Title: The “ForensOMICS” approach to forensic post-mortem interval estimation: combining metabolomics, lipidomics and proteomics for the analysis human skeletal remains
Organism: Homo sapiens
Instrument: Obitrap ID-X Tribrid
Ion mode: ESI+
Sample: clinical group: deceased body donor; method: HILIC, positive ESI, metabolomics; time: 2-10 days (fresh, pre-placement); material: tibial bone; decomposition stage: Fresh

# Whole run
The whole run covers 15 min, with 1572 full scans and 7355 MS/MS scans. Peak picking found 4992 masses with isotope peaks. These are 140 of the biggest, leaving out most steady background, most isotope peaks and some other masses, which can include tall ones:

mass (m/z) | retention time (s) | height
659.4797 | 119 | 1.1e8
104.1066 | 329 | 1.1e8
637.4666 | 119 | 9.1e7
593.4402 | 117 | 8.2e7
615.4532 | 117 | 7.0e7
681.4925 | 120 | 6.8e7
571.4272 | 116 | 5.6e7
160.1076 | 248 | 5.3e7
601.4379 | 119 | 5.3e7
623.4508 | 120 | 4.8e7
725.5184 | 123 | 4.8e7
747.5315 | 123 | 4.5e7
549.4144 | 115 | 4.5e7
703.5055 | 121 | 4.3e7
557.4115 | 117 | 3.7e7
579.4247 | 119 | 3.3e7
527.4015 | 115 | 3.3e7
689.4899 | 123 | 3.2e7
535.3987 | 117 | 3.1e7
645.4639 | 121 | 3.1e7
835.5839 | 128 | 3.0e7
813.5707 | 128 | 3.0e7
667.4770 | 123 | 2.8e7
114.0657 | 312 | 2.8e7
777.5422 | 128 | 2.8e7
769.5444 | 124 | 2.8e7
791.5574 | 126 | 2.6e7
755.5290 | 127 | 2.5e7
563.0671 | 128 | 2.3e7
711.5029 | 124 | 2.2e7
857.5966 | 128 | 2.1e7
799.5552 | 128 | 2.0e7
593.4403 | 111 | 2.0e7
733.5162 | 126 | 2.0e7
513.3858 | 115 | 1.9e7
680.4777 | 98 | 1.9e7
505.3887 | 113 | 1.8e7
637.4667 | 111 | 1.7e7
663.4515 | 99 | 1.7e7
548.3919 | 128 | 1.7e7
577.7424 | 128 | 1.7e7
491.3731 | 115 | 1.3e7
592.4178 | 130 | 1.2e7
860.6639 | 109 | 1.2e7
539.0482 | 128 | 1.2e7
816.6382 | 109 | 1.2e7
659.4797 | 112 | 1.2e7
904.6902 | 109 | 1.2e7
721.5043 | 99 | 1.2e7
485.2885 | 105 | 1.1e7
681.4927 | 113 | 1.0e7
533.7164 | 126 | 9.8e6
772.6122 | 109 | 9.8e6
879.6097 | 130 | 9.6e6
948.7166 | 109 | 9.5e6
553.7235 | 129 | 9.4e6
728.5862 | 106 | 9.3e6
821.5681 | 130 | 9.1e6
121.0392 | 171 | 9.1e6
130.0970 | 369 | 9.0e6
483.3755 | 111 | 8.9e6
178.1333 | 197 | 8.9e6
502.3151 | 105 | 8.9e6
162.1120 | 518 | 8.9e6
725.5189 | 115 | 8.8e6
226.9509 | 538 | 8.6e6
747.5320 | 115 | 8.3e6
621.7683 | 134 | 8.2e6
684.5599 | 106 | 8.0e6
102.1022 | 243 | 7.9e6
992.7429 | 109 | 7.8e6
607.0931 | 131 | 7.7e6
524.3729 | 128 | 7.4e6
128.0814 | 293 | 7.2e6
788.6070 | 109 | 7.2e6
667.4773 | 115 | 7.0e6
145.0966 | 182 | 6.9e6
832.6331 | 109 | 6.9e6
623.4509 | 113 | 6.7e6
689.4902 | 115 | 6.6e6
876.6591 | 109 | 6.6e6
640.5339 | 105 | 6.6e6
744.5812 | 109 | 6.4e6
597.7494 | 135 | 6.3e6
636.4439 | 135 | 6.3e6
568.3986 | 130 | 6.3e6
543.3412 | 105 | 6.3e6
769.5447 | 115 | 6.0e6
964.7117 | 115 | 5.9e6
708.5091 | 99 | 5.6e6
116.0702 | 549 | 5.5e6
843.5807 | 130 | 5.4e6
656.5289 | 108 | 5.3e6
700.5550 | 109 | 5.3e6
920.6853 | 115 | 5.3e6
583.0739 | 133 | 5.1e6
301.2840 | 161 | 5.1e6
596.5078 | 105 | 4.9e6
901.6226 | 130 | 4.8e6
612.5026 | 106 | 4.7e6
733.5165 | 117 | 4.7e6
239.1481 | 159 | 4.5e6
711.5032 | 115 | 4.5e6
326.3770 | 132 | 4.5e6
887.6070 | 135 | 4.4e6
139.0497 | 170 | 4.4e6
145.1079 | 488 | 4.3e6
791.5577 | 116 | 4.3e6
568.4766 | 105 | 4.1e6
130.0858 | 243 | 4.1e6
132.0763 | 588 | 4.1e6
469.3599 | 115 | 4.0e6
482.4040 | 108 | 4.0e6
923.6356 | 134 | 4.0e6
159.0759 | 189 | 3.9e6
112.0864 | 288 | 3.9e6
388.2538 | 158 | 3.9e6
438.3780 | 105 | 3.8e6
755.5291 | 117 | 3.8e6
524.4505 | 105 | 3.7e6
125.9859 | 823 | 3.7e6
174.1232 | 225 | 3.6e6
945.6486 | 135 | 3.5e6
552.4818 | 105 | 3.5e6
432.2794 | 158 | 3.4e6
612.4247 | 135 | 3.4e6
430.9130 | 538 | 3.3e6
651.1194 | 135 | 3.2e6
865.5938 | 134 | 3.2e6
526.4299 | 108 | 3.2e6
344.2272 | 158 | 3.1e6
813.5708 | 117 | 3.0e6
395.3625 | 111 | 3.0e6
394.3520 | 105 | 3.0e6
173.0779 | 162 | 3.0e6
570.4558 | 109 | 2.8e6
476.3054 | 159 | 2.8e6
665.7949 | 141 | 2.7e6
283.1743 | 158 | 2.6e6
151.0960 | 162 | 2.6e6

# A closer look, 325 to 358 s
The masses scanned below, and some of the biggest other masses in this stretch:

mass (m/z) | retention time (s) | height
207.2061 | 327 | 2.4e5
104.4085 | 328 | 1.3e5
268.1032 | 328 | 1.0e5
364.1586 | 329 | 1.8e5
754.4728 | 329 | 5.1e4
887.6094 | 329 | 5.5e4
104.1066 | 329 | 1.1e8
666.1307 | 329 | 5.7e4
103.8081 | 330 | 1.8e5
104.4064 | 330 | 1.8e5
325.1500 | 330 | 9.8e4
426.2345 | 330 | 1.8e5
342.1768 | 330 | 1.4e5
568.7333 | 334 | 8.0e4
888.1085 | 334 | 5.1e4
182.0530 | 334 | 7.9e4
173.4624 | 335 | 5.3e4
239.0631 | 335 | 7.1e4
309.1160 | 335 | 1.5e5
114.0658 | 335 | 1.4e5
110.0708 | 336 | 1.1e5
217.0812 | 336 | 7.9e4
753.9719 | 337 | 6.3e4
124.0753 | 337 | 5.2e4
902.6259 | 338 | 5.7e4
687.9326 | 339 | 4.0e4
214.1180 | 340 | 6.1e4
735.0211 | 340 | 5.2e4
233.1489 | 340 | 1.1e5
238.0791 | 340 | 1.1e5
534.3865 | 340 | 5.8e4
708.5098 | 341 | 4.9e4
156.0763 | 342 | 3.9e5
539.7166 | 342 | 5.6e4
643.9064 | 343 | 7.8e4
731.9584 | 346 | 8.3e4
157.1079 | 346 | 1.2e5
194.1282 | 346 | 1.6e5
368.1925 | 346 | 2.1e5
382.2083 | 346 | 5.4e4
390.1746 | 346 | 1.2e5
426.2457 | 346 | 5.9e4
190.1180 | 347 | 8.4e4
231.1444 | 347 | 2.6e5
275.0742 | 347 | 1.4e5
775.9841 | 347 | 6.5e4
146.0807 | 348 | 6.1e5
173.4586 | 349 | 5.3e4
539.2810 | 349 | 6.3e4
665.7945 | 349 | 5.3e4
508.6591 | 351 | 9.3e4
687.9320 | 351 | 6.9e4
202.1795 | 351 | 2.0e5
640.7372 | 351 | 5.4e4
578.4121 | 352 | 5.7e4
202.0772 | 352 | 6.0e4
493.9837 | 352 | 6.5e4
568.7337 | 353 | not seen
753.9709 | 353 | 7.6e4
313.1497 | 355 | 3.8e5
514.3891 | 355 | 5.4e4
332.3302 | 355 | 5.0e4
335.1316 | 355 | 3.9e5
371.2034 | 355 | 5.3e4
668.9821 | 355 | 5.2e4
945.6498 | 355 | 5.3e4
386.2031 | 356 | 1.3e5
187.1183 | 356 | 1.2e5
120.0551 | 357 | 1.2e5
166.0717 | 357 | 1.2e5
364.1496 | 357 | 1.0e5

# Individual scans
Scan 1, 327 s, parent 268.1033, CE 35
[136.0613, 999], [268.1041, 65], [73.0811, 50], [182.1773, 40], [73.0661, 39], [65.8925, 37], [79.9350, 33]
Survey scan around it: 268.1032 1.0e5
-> Ion formula C10H14N5O4+; adduct and structure open.
Peaks: 136.0613 C5H6N5+; 268.1041 C10H14N5O4+ precursor
Ranked candidates for C10H13N5O4 [M+H]+: 2-(hydroxymethyl)-5-(2-imino-1H-purin-9-yl)oxolane-3,4-diol, N=c1nc2c(c[nH]1)ncn2C1OC(CO)C(O)C1O: 0.20; Adenosine, Nc1ncnc2c1ncn2C1OC(CO)C(O)C1O: 0.09; 2-(6-aminopurin-9-yl)-5-methoxyoxolane-3,4-diol, COC1OC(n2cnc3c(N)ncnc32)C(O)C1O: 0.07; Nc1nncc2c1ncn2C1OC(CO)C(O)C1O: 0.06; not listed: 0.58

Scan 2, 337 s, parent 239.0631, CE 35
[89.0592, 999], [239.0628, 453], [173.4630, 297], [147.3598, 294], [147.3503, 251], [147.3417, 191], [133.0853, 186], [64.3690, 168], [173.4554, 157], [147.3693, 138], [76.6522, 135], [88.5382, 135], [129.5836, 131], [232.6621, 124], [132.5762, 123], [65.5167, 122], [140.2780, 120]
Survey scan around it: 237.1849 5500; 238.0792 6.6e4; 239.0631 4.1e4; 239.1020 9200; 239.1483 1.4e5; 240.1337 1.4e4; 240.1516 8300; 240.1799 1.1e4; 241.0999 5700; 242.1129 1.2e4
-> Ion formula probably C8H12N2NaO5+. This ion alone may not settle the call. Some main peaks are unassigned, so the spectrum may be mixed. The spectrum may be mixed.

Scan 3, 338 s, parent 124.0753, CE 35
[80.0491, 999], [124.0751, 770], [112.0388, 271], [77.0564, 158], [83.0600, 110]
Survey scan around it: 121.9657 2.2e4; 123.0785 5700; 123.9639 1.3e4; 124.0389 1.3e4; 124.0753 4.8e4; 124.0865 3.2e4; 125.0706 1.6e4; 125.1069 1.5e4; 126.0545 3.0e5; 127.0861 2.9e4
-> Ion formula C7H10NO+; adduct and structure open.
Peaks: 80.0491 C5H6N+; 124.0751 C7H10NO+ precursor
Ranked candidates for C7H10NO [M]+: 2-pyridin-1-ium-1-ylethanol, OCC[n+]1ccccc1: 0.21; not listed: 0.79

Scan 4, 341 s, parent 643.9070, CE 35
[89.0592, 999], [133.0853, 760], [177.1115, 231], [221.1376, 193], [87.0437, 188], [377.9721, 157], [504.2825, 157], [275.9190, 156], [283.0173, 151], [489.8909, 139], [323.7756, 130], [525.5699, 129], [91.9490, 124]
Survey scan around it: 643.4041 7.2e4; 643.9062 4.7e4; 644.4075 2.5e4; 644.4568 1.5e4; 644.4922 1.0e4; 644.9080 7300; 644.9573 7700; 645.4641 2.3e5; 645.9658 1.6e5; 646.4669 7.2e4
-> Not annotated. The spectrum may be mixed.

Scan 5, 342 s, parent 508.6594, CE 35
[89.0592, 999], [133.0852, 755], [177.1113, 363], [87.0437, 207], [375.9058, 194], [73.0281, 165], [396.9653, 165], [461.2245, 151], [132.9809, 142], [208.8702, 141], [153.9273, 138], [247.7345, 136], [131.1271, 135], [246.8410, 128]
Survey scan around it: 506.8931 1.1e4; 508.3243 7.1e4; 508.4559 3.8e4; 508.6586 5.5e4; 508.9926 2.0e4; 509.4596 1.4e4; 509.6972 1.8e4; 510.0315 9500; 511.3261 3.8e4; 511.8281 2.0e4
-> Unknown. The spectrum may be mixed.

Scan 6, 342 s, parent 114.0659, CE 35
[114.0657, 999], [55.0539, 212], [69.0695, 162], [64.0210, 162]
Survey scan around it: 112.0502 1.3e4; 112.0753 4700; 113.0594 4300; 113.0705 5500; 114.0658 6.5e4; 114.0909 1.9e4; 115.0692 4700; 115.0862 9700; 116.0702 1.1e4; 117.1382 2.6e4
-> Ion formula probably C4H8N3O+.

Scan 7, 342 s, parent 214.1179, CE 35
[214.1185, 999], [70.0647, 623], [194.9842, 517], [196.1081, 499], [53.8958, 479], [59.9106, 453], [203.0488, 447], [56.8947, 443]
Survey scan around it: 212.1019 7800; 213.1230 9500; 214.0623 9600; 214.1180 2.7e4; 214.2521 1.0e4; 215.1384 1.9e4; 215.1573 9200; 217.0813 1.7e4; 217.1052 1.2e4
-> Ion formula probably C9H16N3O3+.

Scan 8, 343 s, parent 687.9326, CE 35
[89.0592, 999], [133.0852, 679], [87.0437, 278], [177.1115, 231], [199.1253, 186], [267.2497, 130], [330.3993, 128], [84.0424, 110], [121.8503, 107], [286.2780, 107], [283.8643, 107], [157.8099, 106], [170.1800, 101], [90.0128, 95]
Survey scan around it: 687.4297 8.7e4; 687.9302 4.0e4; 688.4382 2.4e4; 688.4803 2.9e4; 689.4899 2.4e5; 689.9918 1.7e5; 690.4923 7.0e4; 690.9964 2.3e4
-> Unassigned. The spectrum may be mixed.

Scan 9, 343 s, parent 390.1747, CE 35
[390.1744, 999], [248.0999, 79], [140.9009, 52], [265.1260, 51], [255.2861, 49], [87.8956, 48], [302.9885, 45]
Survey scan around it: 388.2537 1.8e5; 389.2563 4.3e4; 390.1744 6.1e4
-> Ion formula probably C16H25N5NaO5+. This ion alone may not settle the call.

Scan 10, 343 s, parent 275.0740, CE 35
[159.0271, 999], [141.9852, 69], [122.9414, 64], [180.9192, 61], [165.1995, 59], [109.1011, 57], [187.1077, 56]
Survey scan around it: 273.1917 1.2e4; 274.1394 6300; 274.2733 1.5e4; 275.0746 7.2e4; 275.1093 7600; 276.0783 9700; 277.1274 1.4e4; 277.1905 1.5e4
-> Tentatively Deoxyinosine, O=c1[nH]cnc2c1ncn2C1CC(O)C(CO)O1 (C10H12N4O4, [M+Na]+).
Peaks: 159.0271 C5H4N4NaO+
Ranked candidates for C10H12N4O4 [M+Na]+: Deoxyinosine, O=c1[nH]cnc2c1ncn2C1CC(O)C(CO)O1: 0.61; not listed: 0.39

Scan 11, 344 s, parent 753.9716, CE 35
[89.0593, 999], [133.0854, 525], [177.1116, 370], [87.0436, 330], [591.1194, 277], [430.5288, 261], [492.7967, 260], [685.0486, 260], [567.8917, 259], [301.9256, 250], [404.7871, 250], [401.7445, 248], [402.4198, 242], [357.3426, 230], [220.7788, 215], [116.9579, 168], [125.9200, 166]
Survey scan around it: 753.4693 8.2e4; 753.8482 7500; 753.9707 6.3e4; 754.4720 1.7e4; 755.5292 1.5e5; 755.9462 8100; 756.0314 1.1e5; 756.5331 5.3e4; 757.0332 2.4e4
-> No annotation. The spectrum may be mixed.

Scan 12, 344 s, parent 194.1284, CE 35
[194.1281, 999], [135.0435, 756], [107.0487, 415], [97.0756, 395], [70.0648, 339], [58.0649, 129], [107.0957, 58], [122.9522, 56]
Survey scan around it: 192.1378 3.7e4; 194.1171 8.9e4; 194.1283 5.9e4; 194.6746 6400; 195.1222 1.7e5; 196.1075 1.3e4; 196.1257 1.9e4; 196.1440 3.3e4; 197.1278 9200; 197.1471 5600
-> Ion formula C10H16N3O+; adduct and structure open. The spectrum may be mixed.
Peaks: 58.0649 C3H8N+; 70.0648 C4H8N+; 97.0756 C5H9N2+; 107.0487 C7H7O+; 194.1281 C10H16N3O+ precursor

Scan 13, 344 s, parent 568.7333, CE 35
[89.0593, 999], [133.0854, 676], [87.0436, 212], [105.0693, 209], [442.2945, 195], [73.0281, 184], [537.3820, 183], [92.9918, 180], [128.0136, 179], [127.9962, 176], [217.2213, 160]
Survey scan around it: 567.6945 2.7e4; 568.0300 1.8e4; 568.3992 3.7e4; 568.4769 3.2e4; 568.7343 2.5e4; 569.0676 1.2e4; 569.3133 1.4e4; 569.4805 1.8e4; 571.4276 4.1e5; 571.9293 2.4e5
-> Unassigned. The spectrum may be mixed.

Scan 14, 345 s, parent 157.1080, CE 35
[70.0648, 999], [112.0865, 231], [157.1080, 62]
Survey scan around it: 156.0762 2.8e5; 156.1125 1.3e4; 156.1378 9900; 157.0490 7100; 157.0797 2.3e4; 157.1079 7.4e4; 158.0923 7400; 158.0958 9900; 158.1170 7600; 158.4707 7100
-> Ion formula C6H13N4O+; adduct and structure open. Likely class: Carboxylic acids and derivatives.
Peaks: 70.0648 C4H8N+; 112.0865 C5H10N3+; 157.1080 C6H13N4O+ precursor

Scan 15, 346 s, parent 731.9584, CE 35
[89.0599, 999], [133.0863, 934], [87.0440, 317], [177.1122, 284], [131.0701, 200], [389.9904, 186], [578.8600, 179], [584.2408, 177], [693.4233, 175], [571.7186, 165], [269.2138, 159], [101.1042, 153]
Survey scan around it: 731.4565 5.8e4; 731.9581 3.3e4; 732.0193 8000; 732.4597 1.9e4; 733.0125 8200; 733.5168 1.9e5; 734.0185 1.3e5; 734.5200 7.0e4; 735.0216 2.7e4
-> No confident match or formula. The spectrum may be mixed.

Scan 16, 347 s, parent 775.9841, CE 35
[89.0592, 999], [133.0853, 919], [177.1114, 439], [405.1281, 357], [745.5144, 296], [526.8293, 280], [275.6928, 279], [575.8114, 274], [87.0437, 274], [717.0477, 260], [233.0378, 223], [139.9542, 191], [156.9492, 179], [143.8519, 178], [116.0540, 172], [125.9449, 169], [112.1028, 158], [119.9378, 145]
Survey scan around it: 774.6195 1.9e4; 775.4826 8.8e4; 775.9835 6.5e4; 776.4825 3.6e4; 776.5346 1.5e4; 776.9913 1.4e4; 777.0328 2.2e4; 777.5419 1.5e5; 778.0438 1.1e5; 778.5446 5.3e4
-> Not annotated. The spectrum may be mixed.

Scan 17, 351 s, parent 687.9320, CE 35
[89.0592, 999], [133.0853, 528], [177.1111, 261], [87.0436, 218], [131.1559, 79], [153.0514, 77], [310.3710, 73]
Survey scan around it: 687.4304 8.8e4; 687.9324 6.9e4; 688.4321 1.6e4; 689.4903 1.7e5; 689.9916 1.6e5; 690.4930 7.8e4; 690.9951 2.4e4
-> No confident match or formula. The spectrum may be mixed.

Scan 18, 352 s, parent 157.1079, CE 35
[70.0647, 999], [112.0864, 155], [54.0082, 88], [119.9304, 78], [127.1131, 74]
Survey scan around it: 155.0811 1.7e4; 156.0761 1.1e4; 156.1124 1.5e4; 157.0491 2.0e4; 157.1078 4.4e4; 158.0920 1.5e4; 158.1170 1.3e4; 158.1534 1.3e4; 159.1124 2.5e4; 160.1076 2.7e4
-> Ion formula C6H13N4O+; adduct and structure open.
Peaks: 70.0647 C4H8N+; 112.0864 C5H10N3+

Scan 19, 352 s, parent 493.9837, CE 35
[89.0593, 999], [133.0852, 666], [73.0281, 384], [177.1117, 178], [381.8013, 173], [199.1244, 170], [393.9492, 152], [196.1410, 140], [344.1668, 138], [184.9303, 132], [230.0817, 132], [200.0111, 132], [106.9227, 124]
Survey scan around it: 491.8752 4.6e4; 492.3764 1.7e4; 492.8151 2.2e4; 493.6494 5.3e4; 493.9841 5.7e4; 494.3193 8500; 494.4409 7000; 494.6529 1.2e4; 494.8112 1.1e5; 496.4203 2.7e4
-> No confident match or formula. The spectrum may be mixed.

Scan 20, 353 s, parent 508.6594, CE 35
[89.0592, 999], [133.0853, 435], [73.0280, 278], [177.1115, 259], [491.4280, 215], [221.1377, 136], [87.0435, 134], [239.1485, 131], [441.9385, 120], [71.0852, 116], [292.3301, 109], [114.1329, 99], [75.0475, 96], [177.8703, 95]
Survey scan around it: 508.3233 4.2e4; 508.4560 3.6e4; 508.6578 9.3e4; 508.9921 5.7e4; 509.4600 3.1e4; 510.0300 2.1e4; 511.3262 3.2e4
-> Not annotated. The spectrum may be mixed.

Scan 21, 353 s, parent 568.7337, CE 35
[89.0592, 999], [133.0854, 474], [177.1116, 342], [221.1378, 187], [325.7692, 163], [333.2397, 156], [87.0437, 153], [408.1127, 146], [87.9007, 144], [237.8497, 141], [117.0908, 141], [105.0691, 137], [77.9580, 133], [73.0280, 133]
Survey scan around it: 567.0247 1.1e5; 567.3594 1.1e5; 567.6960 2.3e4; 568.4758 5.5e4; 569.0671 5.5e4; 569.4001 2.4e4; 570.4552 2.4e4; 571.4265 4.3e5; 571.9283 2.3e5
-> No annotation.

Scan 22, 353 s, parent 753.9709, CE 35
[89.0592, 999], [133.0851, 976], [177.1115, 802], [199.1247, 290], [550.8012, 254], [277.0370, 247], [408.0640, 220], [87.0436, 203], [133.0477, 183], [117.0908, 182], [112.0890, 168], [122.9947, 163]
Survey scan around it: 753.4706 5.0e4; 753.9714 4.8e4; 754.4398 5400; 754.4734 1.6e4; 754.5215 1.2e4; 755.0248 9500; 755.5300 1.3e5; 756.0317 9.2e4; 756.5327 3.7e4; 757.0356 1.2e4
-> Unknown. The spectrum may be mixed.

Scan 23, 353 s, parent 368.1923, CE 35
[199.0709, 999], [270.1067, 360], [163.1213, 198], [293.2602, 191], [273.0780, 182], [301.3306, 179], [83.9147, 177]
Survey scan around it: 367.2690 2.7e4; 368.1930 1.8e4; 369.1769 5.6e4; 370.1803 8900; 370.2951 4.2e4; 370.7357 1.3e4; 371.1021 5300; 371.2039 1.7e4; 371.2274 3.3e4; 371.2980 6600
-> C16H26N5O5+; most likely C16H25N5O5 as [M+H]+. No structure assigned. This scan alone may not settle the call.
Peaks: 163.1213 C10H15N2+; 199.0709 C8H11N2O4+; 270.1067 C11H16N3O5+
Ranked candidates for C16H25N5O5 [M+H]+: CC(NC(=O)C1CCCN1C=O)C(=O)NCC(=O)N1CCCC1C(N)=O (in silico): 0.14; not listed: 0.86

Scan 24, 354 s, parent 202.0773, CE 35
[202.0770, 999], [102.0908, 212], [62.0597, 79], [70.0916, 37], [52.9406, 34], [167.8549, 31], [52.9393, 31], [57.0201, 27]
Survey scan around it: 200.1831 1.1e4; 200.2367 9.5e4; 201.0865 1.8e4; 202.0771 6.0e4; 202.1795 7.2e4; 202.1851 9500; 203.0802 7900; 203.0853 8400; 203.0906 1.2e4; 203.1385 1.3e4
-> Unassigned. The spectrum may be mixed.

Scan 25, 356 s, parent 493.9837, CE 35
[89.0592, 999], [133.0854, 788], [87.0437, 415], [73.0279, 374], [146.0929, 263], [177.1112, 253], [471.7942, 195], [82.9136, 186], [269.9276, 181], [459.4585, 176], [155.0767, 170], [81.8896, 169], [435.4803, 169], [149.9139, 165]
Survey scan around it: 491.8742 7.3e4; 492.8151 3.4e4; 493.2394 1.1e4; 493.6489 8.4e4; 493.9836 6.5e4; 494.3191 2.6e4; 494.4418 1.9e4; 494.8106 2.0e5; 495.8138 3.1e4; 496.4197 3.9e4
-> Unassigned. The spectrum may be mixed.

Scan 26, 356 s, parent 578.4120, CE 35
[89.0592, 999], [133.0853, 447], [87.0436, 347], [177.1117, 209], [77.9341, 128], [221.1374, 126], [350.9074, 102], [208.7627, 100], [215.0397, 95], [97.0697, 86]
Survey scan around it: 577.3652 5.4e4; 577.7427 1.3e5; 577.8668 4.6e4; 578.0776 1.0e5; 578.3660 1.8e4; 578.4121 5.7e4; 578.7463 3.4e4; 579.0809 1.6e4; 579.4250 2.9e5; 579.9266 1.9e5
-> Unassigned. The spectrum may be mixed.

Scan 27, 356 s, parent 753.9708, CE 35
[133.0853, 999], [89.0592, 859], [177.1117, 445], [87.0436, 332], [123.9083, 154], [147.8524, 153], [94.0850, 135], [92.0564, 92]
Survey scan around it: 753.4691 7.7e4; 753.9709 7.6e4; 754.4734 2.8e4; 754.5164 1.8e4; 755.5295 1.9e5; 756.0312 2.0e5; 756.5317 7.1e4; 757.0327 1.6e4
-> Not annotated. The spectrum may be mixed.

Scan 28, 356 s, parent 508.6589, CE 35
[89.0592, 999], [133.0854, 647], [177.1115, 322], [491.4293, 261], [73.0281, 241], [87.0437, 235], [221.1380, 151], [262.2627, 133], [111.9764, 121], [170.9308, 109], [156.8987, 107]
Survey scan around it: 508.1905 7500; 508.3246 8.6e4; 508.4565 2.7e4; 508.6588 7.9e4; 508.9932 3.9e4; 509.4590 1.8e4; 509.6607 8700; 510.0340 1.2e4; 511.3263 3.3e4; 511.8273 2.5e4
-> Unassigned. The spectrum may be mixed.

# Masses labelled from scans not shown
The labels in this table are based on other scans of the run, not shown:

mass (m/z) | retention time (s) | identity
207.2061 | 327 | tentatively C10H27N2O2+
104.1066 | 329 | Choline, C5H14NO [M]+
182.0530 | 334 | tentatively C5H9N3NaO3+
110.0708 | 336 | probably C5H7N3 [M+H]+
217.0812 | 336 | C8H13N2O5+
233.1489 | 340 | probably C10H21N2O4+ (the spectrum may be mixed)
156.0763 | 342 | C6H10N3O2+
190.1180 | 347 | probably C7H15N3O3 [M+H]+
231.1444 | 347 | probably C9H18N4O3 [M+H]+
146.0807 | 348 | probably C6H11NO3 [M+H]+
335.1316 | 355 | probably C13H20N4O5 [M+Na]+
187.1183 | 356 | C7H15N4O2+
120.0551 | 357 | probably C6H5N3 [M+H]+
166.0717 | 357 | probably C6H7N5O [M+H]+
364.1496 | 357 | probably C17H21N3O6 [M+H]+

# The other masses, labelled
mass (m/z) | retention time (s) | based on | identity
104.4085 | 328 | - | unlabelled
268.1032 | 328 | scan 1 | C10H14N5O4+
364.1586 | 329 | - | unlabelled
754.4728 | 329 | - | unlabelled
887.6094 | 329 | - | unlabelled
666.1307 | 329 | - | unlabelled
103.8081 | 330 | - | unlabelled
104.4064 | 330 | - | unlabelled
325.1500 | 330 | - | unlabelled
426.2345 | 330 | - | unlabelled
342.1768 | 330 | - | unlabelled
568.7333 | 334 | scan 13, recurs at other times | unlabelled (perhaps background, or a peak's tail)
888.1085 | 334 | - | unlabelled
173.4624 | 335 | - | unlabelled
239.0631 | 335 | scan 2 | tentatively C8H12N2NaO5+ (the spectrum may be mixed)
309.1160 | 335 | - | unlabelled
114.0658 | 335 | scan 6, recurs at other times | tentatively C4H8N3O+ (perhaps background, or a peak's tail)
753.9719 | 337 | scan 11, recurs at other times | unlabelled (perhaps background, or a peak's tail)
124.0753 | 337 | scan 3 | C7H10NO+
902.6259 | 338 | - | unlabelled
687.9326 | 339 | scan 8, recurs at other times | unlabelled (perhaps background, or a peak's tail)
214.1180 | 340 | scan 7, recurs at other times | tentatively C9H16N3O3+ (perhaps background, or a peak's tail)
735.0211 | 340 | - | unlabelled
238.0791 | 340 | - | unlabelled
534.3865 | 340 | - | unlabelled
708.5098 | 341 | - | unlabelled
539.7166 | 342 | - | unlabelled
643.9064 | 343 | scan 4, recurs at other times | unlabelled (perhaps background, or a peak's tail)
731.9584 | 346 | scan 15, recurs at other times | unlabelled (perhaps background, or a peak's tail)
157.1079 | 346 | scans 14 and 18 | C6H13N4O+
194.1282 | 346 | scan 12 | C10H16N3O+ (the spectrum may be mixed)
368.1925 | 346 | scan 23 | probably C16H25N5O5 [M+H]+
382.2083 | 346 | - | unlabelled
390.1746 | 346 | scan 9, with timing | probably [M+Na]+ of the molecule that gives 368.1925 (C16H25N5O5)
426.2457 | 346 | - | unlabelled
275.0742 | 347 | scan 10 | tentatively Deoxyinosine, C10H12N4O4 [M+Na]+
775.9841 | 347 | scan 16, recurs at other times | unlabelled (perhaps background, or a peak's tail)
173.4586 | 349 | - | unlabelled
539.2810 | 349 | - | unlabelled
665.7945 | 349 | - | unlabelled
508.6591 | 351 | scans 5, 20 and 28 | unlabelled
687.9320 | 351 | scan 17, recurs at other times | unlabelled (perhaps background, or a peak's tail)
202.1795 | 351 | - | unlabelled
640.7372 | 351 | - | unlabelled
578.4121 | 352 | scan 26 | unlabelled
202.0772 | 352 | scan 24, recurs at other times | unlabelled (perhaps background, or a peak's tail)
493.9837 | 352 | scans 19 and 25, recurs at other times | unlabelled (perhaps background, or a peak's tail)
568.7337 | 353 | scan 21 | unlabelled
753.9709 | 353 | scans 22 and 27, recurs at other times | unlabelled (perhaps background, or a peak's tail)
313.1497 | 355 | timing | probably [M+H]+ of the molecule that gives 335.1316 (C13H20N4O5)
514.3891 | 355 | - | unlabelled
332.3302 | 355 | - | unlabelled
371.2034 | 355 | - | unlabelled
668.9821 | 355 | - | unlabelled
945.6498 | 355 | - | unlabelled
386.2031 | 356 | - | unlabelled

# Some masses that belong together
- At 346 s, 2 masses probably come from one molecule, C16H25N5O5: 368.1925 [M+H]+ and 390.1746 [M+Na]+.
- At 355 s, 2 masses probably come from one molecule, C13H20N4O5: 335.1316 [M+Na]+ and 313.1497 [M+H]+.